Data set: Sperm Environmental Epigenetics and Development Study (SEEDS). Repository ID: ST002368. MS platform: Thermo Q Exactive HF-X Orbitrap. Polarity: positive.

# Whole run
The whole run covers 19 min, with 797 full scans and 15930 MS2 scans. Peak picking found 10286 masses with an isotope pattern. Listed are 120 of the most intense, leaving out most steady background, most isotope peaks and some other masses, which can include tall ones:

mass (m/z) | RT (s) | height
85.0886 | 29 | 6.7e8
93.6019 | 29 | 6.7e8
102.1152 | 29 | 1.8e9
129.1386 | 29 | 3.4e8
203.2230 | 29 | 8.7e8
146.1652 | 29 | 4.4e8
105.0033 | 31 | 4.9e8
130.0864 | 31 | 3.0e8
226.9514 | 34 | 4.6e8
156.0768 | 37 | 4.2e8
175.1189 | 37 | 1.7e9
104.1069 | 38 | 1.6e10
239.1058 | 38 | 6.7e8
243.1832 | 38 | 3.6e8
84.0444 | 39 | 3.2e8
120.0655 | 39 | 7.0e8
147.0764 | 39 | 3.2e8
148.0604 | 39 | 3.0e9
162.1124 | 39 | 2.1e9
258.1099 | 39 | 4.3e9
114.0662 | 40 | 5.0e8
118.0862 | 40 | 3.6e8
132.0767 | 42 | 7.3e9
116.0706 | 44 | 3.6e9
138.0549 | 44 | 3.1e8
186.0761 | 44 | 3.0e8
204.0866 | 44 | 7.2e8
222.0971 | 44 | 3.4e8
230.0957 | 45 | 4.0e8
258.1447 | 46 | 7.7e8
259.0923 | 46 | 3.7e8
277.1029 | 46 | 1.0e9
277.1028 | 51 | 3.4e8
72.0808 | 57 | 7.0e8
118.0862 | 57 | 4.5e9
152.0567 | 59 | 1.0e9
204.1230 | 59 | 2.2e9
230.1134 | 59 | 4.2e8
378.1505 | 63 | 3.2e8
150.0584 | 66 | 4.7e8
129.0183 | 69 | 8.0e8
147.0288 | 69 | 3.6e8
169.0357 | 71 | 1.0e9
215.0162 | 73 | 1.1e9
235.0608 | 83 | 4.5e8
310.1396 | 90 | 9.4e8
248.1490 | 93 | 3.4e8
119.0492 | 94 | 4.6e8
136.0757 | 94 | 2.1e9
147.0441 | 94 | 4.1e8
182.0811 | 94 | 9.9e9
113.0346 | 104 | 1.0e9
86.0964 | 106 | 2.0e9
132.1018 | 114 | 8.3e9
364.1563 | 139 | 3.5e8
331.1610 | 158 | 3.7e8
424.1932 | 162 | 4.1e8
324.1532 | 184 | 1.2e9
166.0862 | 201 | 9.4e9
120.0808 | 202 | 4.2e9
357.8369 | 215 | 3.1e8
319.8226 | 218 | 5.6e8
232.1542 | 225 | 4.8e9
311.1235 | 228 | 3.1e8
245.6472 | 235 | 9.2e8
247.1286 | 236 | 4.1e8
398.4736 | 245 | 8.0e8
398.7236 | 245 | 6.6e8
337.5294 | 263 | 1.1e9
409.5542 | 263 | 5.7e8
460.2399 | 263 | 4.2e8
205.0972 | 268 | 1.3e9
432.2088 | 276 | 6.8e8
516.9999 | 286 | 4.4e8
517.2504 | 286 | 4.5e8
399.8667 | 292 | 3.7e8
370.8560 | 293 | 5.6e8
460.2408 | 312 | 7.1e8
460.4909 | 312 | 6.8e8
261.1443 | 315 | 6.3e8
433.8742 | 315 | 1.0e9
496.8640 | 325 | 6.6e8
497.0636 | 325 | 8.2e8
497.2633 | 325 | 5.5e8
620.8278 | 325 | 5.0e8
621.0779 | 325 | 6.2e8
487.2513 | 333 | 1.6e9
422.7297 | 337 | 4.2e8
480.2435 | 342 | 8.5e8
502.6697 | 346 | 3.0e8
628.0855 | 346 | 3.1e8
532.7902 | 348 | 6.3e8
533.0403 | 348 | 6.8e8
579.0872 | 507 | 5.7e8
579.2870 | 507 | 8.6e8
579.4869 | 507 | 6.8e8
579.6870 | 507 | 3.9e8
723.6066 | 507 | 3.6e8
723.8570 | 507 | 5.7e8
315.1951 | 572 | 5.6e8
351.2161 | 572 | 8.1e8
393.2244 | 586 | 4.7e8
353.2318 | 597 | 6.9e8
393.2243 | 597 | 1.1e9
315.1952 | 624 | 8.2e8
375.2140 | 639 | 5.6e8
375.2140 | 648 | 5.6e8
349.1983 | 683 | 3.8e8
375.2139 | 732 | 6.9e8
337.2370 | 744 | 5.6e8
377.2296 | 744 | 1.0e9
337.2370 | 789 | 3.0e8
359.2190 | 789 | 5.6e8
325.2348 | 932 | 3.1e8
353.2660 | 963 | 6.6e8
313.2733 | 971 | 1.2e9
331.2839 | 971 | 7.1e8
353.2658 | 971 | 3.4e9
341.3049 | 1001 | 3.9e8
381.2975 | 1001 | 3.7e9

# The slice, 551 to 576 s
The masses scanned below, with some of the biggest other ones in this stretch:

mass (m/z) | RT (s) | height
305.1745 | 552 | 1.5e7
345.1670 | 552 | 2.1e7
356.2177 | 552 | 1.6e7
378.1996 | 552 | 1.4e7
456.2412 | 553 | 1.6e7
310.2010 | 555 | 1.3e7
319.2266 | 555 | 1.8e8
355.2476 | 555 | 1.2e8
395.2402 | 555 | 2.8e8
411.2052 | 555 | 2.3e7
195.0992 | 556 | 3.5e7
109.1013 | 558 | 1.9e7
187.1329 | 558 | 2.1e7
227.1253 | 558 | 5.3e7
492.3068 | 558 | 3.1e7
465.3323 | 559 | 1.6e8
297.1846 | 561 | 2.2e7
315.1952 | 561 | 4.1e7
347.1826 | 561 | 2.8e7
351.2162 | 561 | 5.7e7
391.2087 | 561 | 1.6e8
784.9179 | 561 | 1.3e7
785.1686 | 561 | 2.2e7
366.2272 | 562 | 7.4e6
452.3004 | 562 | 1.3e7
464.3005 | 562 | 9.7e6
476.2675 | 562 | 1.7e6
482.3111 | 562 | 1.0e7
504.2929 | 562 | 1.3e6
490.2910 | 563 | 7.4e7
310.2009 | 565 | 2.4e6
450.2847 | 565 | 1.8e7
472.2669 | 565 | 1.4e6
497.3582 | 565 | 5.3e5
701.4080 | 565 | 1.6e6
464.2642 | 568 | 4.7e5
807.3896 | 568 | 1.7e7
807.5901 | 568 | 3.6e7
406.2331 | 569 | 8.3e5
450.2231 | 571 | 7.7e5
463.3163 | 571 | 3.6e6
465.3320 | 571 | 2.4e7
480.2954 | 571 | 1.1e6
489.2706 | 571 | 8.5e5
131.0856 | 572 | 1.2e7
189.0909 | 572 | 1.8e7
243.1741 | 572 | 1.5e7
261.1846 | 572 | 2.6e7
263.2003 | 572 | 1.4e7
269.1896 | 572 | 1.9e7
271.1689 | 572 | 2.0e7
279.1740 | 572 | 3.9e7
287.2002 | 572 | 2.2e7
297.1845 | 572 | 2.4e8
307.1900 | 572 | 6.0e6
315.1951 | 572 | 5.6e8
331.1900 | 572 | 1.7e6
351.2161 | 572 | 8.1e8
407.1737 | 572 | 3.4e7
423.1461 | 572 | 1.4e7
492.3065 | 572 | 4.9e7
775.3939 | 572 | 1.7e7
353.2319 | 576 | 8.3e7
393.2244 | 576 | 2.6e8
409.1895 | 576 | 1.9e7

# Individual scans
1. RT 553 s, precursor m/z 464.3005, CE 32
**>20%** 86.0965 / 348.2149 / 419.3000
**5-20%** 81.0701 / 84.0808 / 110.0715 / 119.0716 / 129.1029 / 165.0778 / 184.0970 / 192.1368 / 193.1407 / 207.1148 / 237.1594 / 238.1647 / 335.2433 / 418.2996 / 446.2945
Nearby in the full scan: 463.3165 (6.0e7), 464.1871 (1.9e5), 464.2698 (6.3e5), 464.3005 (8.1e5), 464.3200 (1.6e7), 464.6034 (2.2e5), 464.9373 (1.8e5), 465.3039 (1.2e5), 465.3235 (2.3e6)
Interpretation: The ion is C26H42NO6+. A better scan would help confirm this. The spectrum may be mixed.

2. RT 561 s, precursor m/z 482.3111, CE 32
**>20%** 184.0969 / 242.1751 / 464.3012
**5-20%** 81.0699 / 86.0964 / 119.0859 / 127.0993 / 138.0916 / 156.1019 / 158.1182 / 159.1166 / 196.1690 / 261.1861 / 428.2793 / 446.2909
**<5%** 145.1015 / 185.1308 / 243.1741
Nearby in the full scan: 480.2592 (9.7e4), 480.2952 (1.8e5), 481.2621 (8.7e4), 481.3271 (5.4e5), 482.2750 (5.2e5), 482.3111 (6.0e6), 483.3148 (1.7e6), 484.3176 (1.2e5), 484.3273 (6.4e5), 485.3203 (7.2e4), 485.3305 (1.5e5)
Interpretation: The ion is C26H44NO7+.
Fragment ions: m/z 81.0699 C6H9+ | m/z 86.0964 C5H12N+ | m/z 119.0859 C9H11+ | m/z 138.0916 C8H12NO+ | m/z 145.1015 C11H13+ | m/z 156.1019 C8H14NO2+ | m/z 158.1182 C8H16NO2+ | m/z 159.1166 C12H15+ | m/z 184.0969 C9H14NO3+ | m/z 196.1690 C12H22NO+ | m/z 242.1751 C13H24NO3+ | m/z 243.1741 C17H23O+ | m/z 261.1861 C17H25O2+ | m/z 428.2793 C26H38NO4+ | m/z 446.2909 C26H40NO5+ | m/z 464.3012 C26H42NO6+

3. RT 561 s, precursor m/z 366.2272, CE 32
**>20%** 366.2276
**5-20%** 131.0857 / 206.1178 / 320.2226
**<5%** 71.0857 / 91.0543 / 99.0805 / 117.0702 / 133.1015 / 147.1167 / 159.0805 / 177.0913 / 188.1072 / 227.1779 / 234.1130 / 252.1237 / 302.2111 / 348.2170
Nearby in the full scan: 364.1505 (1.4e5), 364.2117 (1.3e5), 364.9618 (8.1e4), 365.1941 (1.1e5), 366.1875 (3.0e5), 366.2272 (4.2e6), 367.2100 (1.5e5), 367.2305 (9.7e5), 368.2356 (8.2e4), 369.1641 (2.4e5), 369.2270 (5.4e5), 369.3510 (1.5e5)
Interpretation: Ion C20H32NO5+, likely [M+H]+ of C20H31NO5; structure open.
Fragment ions: m/z 71.0857 C5H11+ | m/z 91.0543 C7H7+ | m/z 99.0805 C6H11O+ | m/z 117.0702 C9H9+ | m/z 131.0857 C10H11+ | m/z 133.1015 C10H13+ | m/z 147.1167 C11H15+ | m/z 159.0805 C11H11O+ | m/z 177.0913 C11H13O2+ | m/z 188.1072 C12H14NO+ | m/z 206.1178 C12H16NO2+ | m/z 234.1130 C13H16NO3+ | m/z 252.1237 C13H18NO4+ | m/z 302.2111 C19H28NO2+ | m/z 320.2226 C19H30NO3+ | m/z 348.2170 C20H30NO4+ | m/z 366.2276 C20H32NO5+ (precursor)

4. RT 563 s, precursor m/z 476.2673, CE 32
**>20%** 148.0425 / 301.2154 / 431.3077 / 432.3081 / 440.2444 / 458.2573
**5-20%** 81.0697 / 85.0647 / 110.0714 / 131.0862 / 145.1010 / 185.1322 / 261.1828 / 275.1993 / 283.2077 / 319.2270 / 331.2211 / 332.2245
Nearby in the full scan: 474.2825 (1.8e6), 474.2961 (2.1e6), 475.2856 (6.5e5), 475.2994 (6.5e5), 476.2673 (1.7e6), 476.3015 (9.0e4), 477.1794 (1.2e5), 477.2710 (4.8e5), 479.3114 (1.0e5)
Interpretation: Ion C23H42NO7S+, likely [M+H]+ of C23H41NO7S; structure open. Class: Fatty Acyls.
Fragment ions: m/z 81.0697 C6H9+ | m/z 85.0647 C5H9O+ | m/z 131.0862 C10H11+ | m/z 145.1010 C11H13+ | m/z 148.0425 C5H10NO2S+ | m/z 185.1322 C14H17+ | m/z 301.2154 C20H29O2+ | m/z 319.2270 C20H31O3+ | m/z 332.2245 C17H34NO3S+ | m/z 458.2573 C23H40NO6S+

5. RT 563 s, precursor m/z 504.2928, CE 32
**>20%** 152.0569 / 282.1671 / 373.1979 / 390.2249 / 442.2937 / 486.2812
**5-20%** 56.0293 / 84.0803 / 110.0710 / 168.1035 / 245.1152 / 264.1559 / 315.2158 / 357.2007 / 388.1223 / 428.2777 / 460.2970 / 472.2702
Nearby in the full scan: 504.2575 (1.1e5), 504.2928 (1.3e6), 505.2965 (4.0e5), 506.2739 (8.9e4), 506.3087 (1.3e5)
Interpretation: Elutes with scan 2, and together they fit one molecule, C26H43NO7, as [M+H]+ there and [M+Na]+ here. From this scan alone: Fragments with one fitting formula: 110.0710 C5H8N3+, 84.0803 C5H10N+. Formula: undetermined. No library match.

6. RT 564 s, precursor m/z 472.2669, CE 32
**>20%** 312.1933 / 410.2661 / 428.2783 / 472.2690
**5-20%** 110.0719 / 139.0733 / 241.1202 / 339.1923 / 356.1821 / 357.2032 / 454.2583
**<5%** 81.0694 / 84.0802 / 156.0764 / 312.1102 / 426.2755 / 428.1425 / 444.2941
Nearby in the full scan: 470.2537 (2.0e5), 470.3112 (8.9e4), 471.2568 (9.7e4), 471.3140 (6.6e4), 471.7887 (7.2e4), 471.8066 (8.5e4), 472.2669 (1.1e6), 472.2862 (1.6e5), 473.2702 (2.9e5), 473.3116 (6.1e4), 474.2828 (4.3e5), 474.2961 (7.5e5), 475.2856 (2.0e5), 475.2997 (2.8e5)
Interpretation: Ion C25H39NNaO6+, likely [M+Na]+ of C25H39NO6; structure open.
Fragment ions: m/z 84.0802 C5H10N+ | m/z 139.0733 C6H12NaO2+ | m/z 241.1202 C14H18NaO2+ | m/z 312.1933 C18H27NNaO2+ | m/z 339.1923 C20H28NaO3+ | m/z 356.1821 C19H27NNaO4+ | m/z 357.2032 C20H30NaO4+ | m/z 410.2661 C24H37NNaO3+ | m/z 428.2783 C24H39NNaO4+ | m/z 454.2583 C25H37NNaO5+ | m/z 472.2690 C25H39NNaO6+ (precursor)

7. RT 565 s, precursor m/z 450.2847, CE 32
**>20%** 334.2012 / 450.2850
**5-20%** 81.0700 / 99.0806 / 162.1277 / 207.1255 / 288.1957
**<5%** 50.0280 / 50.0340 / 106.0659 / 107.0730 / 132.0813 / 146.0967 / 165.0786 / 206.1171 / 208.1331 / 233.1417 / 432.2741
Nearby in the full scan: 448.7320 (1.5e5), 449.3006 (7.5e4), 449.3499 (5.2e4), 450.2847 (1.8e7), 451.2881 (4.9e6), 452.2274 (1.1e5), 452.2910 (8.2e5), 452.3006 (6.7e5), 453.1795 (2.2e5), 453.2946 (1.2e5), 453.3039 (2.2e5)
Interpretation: Comes out with scan 6, and together they fit one molecule, C25H39NO6, as [M+Na]+ there and [M+H]+ here. So this ion is probably C25H40NO6+.
Fragment ions: m/z 81.0700 C6H9+ | m/z 99.0806 C6H11O+ | m/z 132.0813 C9H10N+ | m/z 162.1277 C11H16N+ | m/z 207.1255 C12H17NO2+• | m/z 208.1331 C12H18NO2+ | m/z 288.1957 C18H26NO2+ | m/z 334.2012 C19H28NO4+ | m/z 432.2741 C25H38NO5+ | m/z 450.2850 C25H40NO6+ (precursor)

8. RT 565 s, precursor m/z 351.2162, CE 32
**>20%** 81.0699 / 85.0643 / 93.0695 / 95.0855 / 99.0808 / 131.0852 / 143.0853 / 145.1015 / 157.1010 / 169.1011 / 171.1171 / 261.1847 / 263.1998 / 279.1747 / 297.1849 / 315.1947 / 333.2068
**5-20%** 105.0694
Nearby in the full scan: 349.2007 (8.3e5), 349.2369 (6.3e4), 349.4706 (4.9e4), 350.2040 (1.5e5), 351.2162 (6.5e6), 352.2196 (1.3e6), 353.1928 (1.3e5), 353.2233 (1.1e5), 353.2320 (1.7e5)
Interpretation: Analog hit: PGB1 | CCCCCC(O)C=CC1=C(CCCCCCC(=O)O)C(=O)CC1 | [M+H]+ | delta +13.9793 | +O -H2. 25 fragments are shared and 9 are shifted. Ion C20H31O5+, neutral C20H30O5. Treat the relationship as a lead only.
Fragment ions: m/z 81.0699 C6H9+ | m/z 93.0695 C7H9+ | m/z 95.0855 C7H11+ | m/z 105.0694 C8H9+ | m/z 131.0852 C10H11+ | m/z 143.0853 C11H11+ | m/z 145.1015 C11H13+ | m/z 157.1010 C12H13+ | m/z 169.1011 C13H13+ | m/z 171.1171 C13H15+ | m/z 297.1849 C20H25O2+ | m/z 315.1947 C20H27O3+ | m/z 333.2068 C20H29O4+

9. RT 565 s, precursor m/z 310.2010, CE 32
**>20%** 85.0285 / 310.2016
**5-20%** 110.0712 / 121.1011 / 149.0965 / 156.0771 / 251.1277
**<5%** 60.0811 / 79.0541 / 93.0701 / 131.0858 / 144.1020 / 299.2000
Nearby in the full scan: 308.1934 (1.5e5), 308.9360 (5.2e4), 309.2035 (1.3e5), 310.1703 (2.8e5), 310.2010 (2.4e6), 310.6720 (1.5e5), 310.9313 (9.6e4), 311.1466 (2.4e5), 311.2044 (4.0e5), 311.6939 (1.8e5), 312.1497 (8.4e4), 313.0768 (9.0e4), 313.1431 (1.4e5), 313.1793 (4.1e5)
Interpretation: acylcarnitine; CAR 10:3; C17H27NO4; [M+H]+.
Fragment ions: m/z 79.0541 C6H7+ | m/z 85.0285 C4H5O2+ | m/z 93.0701 C7H9+ | m/z 121.1011 C9H13+ | m/z 149.0965 C10H13O+ | m/z 251.1277 C14H19O4+ | m/z 310.2016 C17H28NO4+ (precursor)

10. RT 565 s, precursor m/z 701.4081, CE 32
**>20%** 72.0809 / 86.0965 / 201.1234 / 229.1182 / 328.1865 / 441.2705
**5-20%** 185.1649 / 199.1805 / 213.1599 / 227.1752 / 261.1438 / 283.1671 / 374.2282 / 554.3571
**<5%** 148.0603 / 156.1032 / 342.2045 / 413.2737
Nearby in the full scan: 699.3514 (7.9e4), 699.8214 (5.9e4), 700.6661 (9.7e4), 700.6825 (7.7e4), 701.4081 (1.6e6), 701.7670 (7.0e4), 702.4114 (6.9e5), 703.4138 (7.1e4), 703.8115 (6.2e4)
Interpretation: Ion C32H57N6O11+, likely [M+H]+ of C32H56N6O11; structure open. Class: Carboxylic acids and derivatives.
Fragment ions: m/z 72.0809 C4H10N+ | m/z 86.0965 C5H12N+ | m/z 148.0603 C5H10NO4+ | m/z 185.1649 C10H21N2O+ | m/z 199.1805 C11H23N2O+ | m/z 201.1234 C9H17N2O3+ | m/z 213.1599 C11H21N2O2+ | m/z 227.1752 C12H23N2O2+ | m/z 229.1182 C10H17N2O4+ | m/z 261.1438 C11H21N2O5+ | m/z 283.1671 C15H19N6+ | m/z 328.1865 C15H26N3O5+ | m/z 374.2282 C17H32N3O6+

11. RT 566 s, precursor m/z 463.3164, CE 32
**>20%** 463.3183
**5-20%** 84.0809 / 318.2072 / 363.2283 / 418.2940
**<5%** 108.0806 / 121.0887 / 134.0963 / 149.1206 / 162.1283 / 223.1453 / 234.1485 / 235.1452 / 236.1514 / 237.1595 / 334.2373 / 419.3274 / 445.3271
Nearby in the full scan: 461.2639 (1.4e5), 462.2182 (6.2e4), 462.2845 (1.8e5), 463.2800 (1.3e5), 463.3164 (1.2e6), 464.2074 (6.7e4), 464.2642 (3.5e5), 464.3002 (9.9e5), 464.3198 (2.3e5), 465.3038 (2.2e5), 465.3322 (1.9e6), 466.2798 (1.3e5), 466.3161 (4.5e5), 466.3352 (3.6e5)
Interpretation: Ion formula probably C26H43N2O5+.
Fragment ions: m/z 84.0809 C5H10N+ | m/z 108.0806 C7H10N+ | m/z 121.0887 C8H11N+• | m/z 134.0963 C9H12N+ | m/z 149.1206 C10H15N+• | m/z 162.1283 C11H16N+ | m/z 234.1485 C14H20NO2+ | m/z 235.1452 C13H19N2O2+ | m/z 236.1514 C13H20N2O2+• | m/z 237.1595 C13H21N2O2+ | m/z 318.2072 C19H28NO3+ | m/z 334.2373 C20H32NO3+ | m/z 363.2283 C20H31N2O4+ | m/z 418.2940 C25H40NO4+ | m/z 419.3274 C25H43N2O3+ | m/z 463.3183 C26H43N2O5+ (precursor)

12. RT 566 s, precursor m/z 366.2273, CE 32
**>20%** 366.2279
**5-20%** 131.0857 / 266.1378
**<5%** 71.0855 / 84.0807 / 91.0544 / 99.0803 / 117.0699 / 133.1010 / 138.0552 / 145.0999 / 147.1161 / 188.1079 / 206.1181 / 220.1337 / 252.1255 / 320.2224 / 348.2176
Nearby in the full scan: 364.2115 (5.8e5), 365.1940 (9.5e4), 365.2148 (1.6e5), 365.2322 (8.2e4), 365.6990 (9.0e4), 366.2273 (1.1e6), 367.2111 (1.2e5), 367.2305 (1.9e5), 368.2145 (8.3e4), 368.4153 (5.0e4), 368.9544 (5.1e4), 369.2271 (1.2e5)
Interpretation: The ion is C20H32NO5+.
Fragment ions: m/z 71.0855 C5H11+ | m/z 84.0807 C5H10N+ | m/z 91.0544 C7H7+ | m/z 99.0803 C6H11O+ | m/z 117.0699 C9H9+ | m/z 131.0857 C10H11+ | m/z 133.1010 C10H13+ | m/z 138.0552 C7H8NO2+ | m/z 147.1161 C11H15+ | m/z 188.1079 C12H14NO+ | m/z 206.1181 C12H16NO2+ | m/z 220.1337 C13H18NO2+ | m/z 266.1378 C14H20NO4+ | m/z 320.2224 C19H30NO3+ | m/z 348.2176 C20H30NO4+ | m/z 366.2279 C20H32NO5+ (precursor)

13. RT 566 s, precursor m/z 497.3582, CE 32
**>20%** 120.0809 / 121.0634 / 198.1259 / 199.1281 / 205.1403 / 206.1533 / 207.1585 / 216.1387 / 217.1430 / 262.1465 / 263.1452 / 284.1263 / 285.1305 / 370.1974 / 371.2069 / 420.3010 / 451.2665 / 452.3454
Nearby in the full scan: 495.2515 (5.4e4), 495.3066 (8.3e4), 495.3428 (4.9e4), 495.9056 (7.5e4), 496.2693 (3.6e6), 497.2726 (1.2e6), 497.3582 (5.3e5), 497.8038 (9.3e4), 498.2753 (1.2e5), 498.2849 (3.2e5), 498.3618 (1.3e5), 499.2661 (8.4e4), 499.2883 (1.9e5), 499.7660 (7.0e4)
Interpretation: Fragments with one fitting formula: 120.0809 C8H10N+. Possible markers: 120.0809 (phenylalanine immonium). Formula: undetermined. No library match. The spectrum may be mixed.

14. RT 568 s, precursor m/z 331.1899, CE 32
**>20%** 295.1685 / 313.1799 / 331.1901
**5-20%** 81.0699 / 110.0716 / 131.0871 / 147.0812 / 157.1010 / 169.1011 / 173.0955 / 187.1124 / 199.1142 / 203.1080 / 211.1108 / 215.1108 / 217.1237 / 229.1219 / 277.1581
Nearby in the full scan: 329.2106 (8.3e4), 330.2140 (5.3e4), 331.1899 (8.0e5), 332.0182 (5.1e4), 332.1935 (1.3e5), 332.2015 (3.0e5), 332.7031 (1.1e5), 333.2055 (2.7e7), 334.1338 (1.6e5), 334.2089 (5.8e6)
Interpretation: The ion is C20H27O4+.
Fragment ions: m/z 81.0699 C6H9+ | m/z 147.0812 C10H11O+ | m/z 157.1010 C12H13+ | m/z 169.1011 C13H13+ | m/z 173.0955 C12H13O+ | m/z 187.1124 C13H15O+ | m/z 229.1219 C15H17O2+ | m/z 277.1581 C20H21O+ | m/z 295.1685 C20H23O2+ | m/z 313.1799 C20H25O3+ | m/z 331.1901 C20H27O4+ (precursor)

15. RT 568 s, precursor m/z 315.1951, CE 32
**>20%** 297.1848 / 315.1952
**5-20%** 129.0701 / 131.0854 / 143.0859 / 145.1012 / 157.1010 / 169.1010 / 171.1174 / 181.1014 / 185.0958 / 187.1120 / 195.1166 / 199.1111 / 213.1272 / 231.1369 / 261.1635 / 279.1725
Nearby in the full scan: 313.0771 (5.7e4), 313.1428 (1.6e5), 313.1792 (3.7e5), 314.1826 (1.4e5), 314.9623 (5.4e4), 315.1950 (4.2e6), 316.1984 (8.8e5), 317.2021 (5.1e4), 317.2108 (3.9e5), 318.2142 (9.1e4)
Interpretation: Comes out with scan 8, and the two masses fit one molecule, C20H30O5, as [M+H]+ there and [M+H-2H2O]+ here. So this ion is probably C20H27O3+.
Candidates for C20H28O4 [M+H-H2O]+, with the chance of each: 0.15 PGB3 (LMFA03010141), CCC=CCC(O)C=CC1=C(CC=CCCCC(=O)O)C(=O)CC1 | 0.85 none of these
Fragment ions: m/z 129.0701 C10H9+ | m/z 131.0854 C10H11+ | m/z 143.0859 C11H11+ | m/z 145.1012 C11H13+ | m/z 157.1010 C12H13+ | m/z 169.1010 C13H13+ | m/z 171.1174 C13H15+ | m/z 181.1014 C14H13+ | m/z 185.0958 C13H13O+ | m/z 187.1120 C13H15O+ | m/z 195.1166 C15H15+ | m/z 199.1111 C14H15O+ | m/z 213.1272 C15H17O+ | m/z 261.1635 C20H21+ | m/z 297.1848 C20H25O2+ | m/z 315.1952 C20H27O3+ (precursor)

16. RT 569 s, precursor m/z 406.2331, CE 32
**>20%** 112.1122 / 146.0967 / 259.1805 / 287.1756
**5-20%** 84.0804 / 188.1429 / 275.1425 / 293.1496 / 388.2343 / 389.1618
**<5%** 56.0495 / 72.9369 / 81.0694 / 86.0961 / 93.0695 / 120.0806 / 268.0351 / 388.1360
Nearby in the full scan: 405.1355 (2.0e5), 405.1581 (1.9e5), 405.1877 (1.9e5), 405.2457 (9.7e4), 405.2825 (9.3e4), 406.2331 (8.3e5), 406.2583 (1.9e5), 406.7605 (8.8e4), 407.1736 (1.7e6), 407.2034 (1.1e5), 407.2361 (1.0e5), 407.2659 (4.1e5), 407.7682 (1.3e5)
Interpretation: Ion formula probably C21H32N3O5+.
Fragment ions: m/z 84.0804 C5H10N+ | m/z 112.1122 C7H14N+ | m/z 120.0806 C8H10N+ | m/z 146.0967 C10H12N+ | m/z 188.1429 C13H18N+ | m/z 259.1805 C16H23N2O+ | m/z 275.1425 C20H19O+ | m/z 287.1756 C17H23N2O2+ | m/z 293.1496 C15H21N2O4+

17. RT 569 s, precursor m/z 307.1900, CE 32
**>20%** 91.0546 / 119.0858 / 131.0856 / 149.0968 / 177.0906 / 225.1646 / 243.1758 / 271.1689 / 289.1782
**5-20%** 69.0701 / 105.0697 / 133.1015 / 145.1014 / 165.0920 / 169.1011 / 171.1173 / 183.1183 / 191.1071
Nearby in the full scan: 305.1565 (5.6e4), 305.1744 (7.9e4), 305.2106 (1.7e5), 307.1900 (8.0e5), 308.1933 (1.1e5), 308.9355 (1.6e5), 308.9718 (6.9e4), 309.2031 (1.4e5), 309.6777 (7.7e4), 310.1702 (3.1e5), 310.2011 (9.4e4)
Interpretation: The ion is C18H27O4+.
Fragment ions: m/z 69.0701 C5H9+ | m/z 91.0546 C7H7+ | m/z 105.0697 C8H9+ | m/z 119.0858 C9H11+ | m/z 131.0856 C10H11+ | m/z 133.1015 C10H13+ | m/z 145.1014 C11H13+ | m/z 149.0968 C10H13O+ | m/z 165.0920 C10H13O2+ | m/z 171.1173 C13H15+ | m/z 177.0906 C11H13O2+ | m/z 191.1071 C12H15O2+ | m/z 225.1646 C17H21+ | m/z 271.1689 C18H23O2+

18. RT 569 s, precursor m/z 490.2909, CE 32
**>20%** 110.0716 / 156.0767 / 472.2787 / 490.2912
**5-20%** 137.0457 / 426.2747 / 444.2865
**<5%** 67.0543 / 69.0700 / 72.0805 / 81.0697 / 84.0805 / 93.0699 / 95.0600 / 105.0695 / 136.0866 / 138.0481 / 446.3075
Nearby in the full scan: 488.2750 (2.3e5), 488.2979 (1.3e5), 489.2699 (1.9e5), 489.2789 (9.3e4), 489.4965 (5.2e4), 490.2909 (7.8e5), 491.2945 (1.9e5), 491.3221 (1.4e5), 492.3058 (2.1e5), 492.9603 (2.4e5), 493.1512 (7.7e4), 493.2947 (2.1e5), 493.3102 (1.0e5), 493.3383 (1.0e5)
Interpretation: The ion is C26H40N3O6+.
Fragment ions: m/z 67.0543 C5H7+ | m/z 69.0700 C5H9+ | m/z 72.0805 C4H10N+ | m/z 81.0697 C6H9+ | m/z 84.0805 C5H10N+ | m/z 93.0699 C7H9+ | m/z 95.0600 C5H7N2+ | m/z 105.0695 C8H9+ | m/z 110.0716 C5H8N3+ | m/z 136.0866 C7H10N3+ | m/z 156.0767 C6H10N3O2+ | m/z 426.2747 C25H36N3O3+ | m/z 444.2865 C25H38N3O4+ | m/z 490.2912 C26H40N3O6+ (precursor)

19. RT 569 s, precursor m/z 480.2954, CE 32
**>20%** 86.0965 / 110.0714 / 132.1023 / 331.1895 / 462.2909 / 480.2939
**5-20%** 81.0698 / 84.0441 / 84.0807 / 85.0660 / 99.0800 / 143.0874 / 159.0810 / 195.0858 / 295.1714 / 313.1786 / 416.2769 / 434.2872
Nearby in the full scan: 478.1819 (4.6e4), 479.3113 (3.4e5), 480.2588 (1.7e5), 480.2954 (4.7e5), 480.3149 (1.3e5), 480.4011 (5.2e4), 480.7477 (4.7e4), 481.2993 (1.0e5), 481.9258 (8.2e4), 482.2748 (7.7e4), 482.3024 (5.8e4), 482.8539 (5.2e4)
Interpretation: Ion formula probably C26H42NO7+.
Fragment ions: m/z 81.0698 C6H9+ | m/z 84.0441 C4H6NO+ | m/z 84.0807 C5H10N+ | m/z 86.0965 C5H12N+ | m/z 99.0800 C6H11O+ | m/z 132.1023 C6H14NO2+ | m/z 159.0810 C11H11O+ | m/z 195.0858 C7H15O6+ | m/z 331.1895 C20H27O4+ | m/z 480.2939 C26H42NO7+ (precursor)

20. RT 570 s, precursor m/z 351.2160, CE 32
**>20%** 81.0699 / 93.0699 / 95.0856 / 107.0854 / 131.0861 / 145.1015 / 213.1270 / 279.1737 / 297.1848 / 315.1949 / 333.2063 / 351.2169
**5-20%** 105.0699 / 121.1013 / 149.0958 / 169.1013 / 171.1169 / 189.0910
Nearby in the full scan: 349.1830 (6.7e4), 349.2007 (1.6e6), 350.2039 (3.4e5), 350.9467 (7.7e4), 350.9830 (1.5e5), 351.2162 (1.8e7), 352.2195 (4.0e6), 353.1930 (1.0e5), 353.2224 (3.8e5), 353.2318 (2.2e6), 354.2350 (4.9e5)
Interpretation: Ion C20H31O5+, likely [M+H]+ of C20H30O5; structure open.
Fragment ions: m/z 81.0699 C6H9+ | m/z 93.0699 C7H9+ | m/z 95.0856 C7H11+ | m/z 105.0699 C8H9+ | m/z 107.0854 C8H11+ | m/z 121.1013 C9H13+ | m/z 131.0861 C10H11+ | m/z 145.1015 C11H13+ | m/z 149.0958 C10H13O+ | m/z 169.1013 C13H13+ | m/z 171.1169 C13H15+ | m/z 189.0910 C12H13O2+ | m/z 279.1737 C20H23O+ | m/z 297.1848 C20H25O2+ | m/z 315.1949 C20H27O3+ | m/z 333.2063 C20H29O4+ | m/z 351.2169 C20H31O5+ (precursor)

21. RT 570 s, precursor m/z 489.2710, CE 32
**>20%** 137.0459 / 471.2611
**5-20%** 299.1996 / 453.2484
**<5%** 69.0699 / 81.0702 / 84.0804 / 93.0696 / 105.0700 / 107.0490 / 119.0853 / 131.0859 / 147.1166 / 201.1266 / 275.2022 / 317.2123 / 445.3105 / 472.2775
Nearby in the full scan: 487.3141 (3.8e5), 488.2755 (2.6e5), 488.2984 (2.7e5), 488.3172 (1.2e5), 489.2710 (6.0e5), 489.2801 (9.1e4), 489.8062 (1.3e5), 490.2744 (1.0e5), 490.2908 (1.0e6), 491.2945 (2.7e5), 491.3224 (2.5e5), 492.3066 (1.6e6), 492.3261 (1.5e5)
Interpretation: Ion formula probably C25H37N4O6+.
Fragment ions: m/z 81.0702 C6H9+ | m/z 105.0700 C8H9+ | m/z 137.0459 C5H5N4O+ | m/z 147.1166 C11H15+ | m/z 299.1996 C18H25N3O+• | m/z 317.2123 C20H29O3+ | m/z 453.2484 C25H33N4O4+ | m/z 471.2611 C25H35N4O5+

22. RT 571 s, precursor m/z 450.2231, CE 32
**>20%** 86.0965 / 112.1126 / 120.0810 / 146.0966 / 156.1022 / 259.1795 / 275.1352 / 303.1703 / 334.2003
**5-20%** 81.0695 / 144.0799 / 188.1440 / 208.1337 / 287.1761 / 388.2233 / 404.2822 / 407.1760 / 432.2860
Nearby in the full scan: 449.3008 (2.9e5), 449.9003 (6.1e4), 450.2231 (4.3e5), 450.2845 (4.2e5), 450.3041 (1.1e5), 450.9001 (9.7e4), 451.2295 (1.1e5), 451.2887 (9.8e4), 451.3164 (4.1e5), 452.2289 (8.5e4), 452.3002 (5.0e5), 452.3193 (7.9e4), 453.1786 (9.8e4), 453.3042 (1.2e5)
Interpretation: Fragments with one fitting formula: 156.1022 C8H14NO2+, 146.0966 C10H12N+, 120.0810 C8H10N+, 112.1126 C7H14N+, 86.0965 C5H12N+, 81.0695 C6H9+. Possible markers: 120.0810 (phenylalanine immonium), 86.0965 (leucine or isoleucine immonium). Formula: undetermined. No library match. The spectrum may be mixed.

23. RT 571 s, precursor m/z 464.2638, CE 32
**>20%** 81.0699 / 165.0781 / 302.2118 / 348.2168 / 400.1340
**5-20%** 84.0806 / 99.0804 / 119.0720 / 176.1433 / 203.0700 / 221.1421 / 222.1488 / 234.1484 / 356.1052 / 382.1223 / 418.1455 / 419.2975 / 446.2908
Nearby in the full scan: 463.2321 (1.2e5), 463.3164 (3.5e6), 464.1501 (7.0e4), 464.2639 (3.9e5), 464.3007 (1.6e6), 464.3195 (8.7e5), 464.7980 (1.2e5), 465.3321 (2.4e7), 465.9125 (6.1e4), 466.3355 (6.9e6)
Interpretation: Ion formula probably C25H38NO7+. The spectrum may be mixed.
Fragment ions: m/z 81.0699 C6H9+ | m/z 84.0806 C5H10N+ | m/z 99.0804 C6H11O+ | m/z 165.0781 C9H11NO2+• | m/z 176.1433 C12H18N+ | m/z 203.0700 C12H11O3+ | m/z 221.1421 C13H19NO2+• | m/z 222.1488 C13H20NO2+ | m/z 234.1484 C14H20NO2+ | m/z 302.2118 C19H28NO2+ | m/z 348.2168 C20H30NO4+

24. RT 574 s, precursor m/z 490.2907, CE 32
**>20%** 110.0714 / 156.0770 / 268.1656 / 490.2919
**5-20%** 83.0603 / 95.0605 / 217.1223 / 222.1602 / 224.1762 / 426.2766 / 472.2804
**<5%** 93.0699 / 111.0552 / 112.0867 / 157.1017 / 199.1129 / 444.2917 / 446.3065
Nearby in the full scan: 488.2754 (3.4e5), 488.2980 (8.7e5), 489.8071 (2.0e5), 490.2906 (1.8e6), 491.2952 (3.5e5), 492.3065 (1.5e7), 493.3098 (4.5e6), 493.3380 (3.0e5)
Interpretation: The ion is C26H40N3O6+.
Fragment ions: m/z 83.0603 C4H7N2+ | m/z 95.0605 C5H7N2+ | m/z 110.0714 C5H8N3+ | m/z 156.0770 C6H10N3O2+ | m/z 217.1223 C14H17O2+ | m/z 222.1602 C12H20N3O+ | m/z 224.1762 C12H22N3O+ | m/z 268.1656 C13H22N3O3+ | m/z 426.2766 C25H36N3O3+ | m/z 472.2804 C26H38N3O5+ | m/z 490.2919 C26H40N3O6+ (precursor)

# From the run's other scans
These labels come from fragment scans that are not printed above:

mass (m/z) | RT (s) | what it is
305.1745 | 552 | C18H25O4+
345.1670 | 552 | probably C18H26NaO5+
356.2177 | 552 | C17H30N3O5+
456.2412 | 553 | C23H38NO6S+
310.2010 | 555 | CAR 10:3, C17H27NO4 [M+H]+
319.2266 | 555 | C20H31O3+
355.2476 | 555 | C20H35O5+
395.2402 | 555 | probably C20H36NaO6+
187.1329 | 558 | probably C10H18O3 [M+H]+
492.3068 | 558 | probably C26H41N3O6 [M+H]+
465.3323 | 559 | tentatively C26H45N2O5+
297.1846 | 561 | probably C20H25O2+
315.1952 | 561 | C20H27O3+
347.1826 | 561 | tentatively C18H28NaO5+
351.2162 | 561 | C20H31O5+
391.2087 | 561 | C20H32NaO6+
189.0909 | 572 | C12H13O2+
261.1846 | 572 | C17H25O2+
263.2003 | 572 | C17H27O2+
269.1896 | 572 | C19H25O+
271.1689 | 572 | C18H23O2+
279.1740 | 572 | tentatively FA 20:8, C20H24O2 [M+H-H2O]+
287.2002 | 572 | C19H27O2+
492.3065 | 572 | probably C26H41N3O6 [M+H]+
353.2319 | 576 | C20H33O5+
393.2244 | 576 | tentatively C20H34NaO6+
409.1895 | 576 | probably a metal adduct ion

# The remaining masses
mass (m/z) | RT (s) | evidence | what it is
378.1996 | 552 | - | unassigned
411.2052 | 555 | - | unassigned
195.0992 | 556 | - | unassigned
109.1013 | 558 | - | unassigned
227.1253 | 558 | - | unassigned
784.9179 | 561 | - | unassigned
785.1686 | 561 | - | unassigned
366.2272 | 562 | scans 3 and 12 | probably C20H31NO5 [M+H]+
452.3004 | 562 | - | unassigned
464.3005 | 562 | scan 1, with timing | probably [M+H-H2O]+ of the molecule that gives 482.3111 (C26H43NO7)
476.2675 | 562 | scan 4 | probably C23H41NO7S [M+H]+
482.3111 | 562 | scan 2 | C26H44NO7+, which with 504.2929 and 464.3005 fits [M+H]+ of C26H43NO7
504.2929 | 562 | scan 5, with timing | probably [M+Na]+ of the molecule that gives 482.3111 (C26H43NO7)
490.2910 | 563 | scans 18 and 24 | C26H40N3O6+
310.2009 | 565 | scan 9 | CAR 10:3, C17H27NO4 [M+H]+
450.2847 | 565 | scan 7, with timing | probably [M+H]+ of the molecule that gives 472.2669 (C25H39NO6)
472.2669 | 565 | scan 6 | probably C25H39NO6 [M+Na]+
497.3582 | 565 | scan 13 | unassigned
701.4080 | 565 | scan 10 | probably C32H56N6O11 [M+H]+
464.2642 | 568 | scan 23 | tentatively C25H38NO7+ (the spectrum may be mixed)
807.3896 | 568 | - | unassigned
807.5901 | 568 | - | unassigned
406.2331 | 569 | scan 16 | tentatively C21H32N3O5+
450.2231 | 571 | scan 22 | unassigned
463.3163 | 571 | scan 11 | tentatively C26H43N2O5+
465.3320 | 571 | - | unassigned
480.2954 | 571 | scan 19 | tentatively C26H42NO7+
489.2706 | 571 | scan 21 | tentatively C25H37N4O6+
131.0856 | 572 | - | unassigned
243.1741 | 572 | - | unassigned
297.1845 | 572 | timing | probably [M+H]+ of the molecule that gives 279.1740 (tentatively FA 20:8)
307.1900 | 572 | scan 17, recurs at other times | C18H27O4+ (perhaps background, or a peak's tail)
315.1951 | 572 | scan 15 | C20H27O3+
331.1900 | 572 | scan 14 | C20H27O4+
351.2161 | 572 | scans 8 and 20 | probably C20H30O5 [M+H]+
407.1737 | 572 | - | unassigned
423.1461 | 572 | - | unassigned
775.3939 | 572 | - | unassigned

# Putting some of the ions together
- At 562 s, 3 masses probably come from one molecule, C26H43NO7: 482.3111 [M+H]+, 504.2929 [M+Na]+ and 464.3005 [M+H-H2O]+.
- At 565 s, 2 masses probably come from one molecule, C25H39NO6: 472.2669 [M+Na]+ and 450.2847 [M+H]+.
- At 572 s, 2 masses probably come from one molecule, tentatively FA 20:8 (C20H24O2): 279.1740 [M+H-H2O]+ and 297.1845 [M+H]+.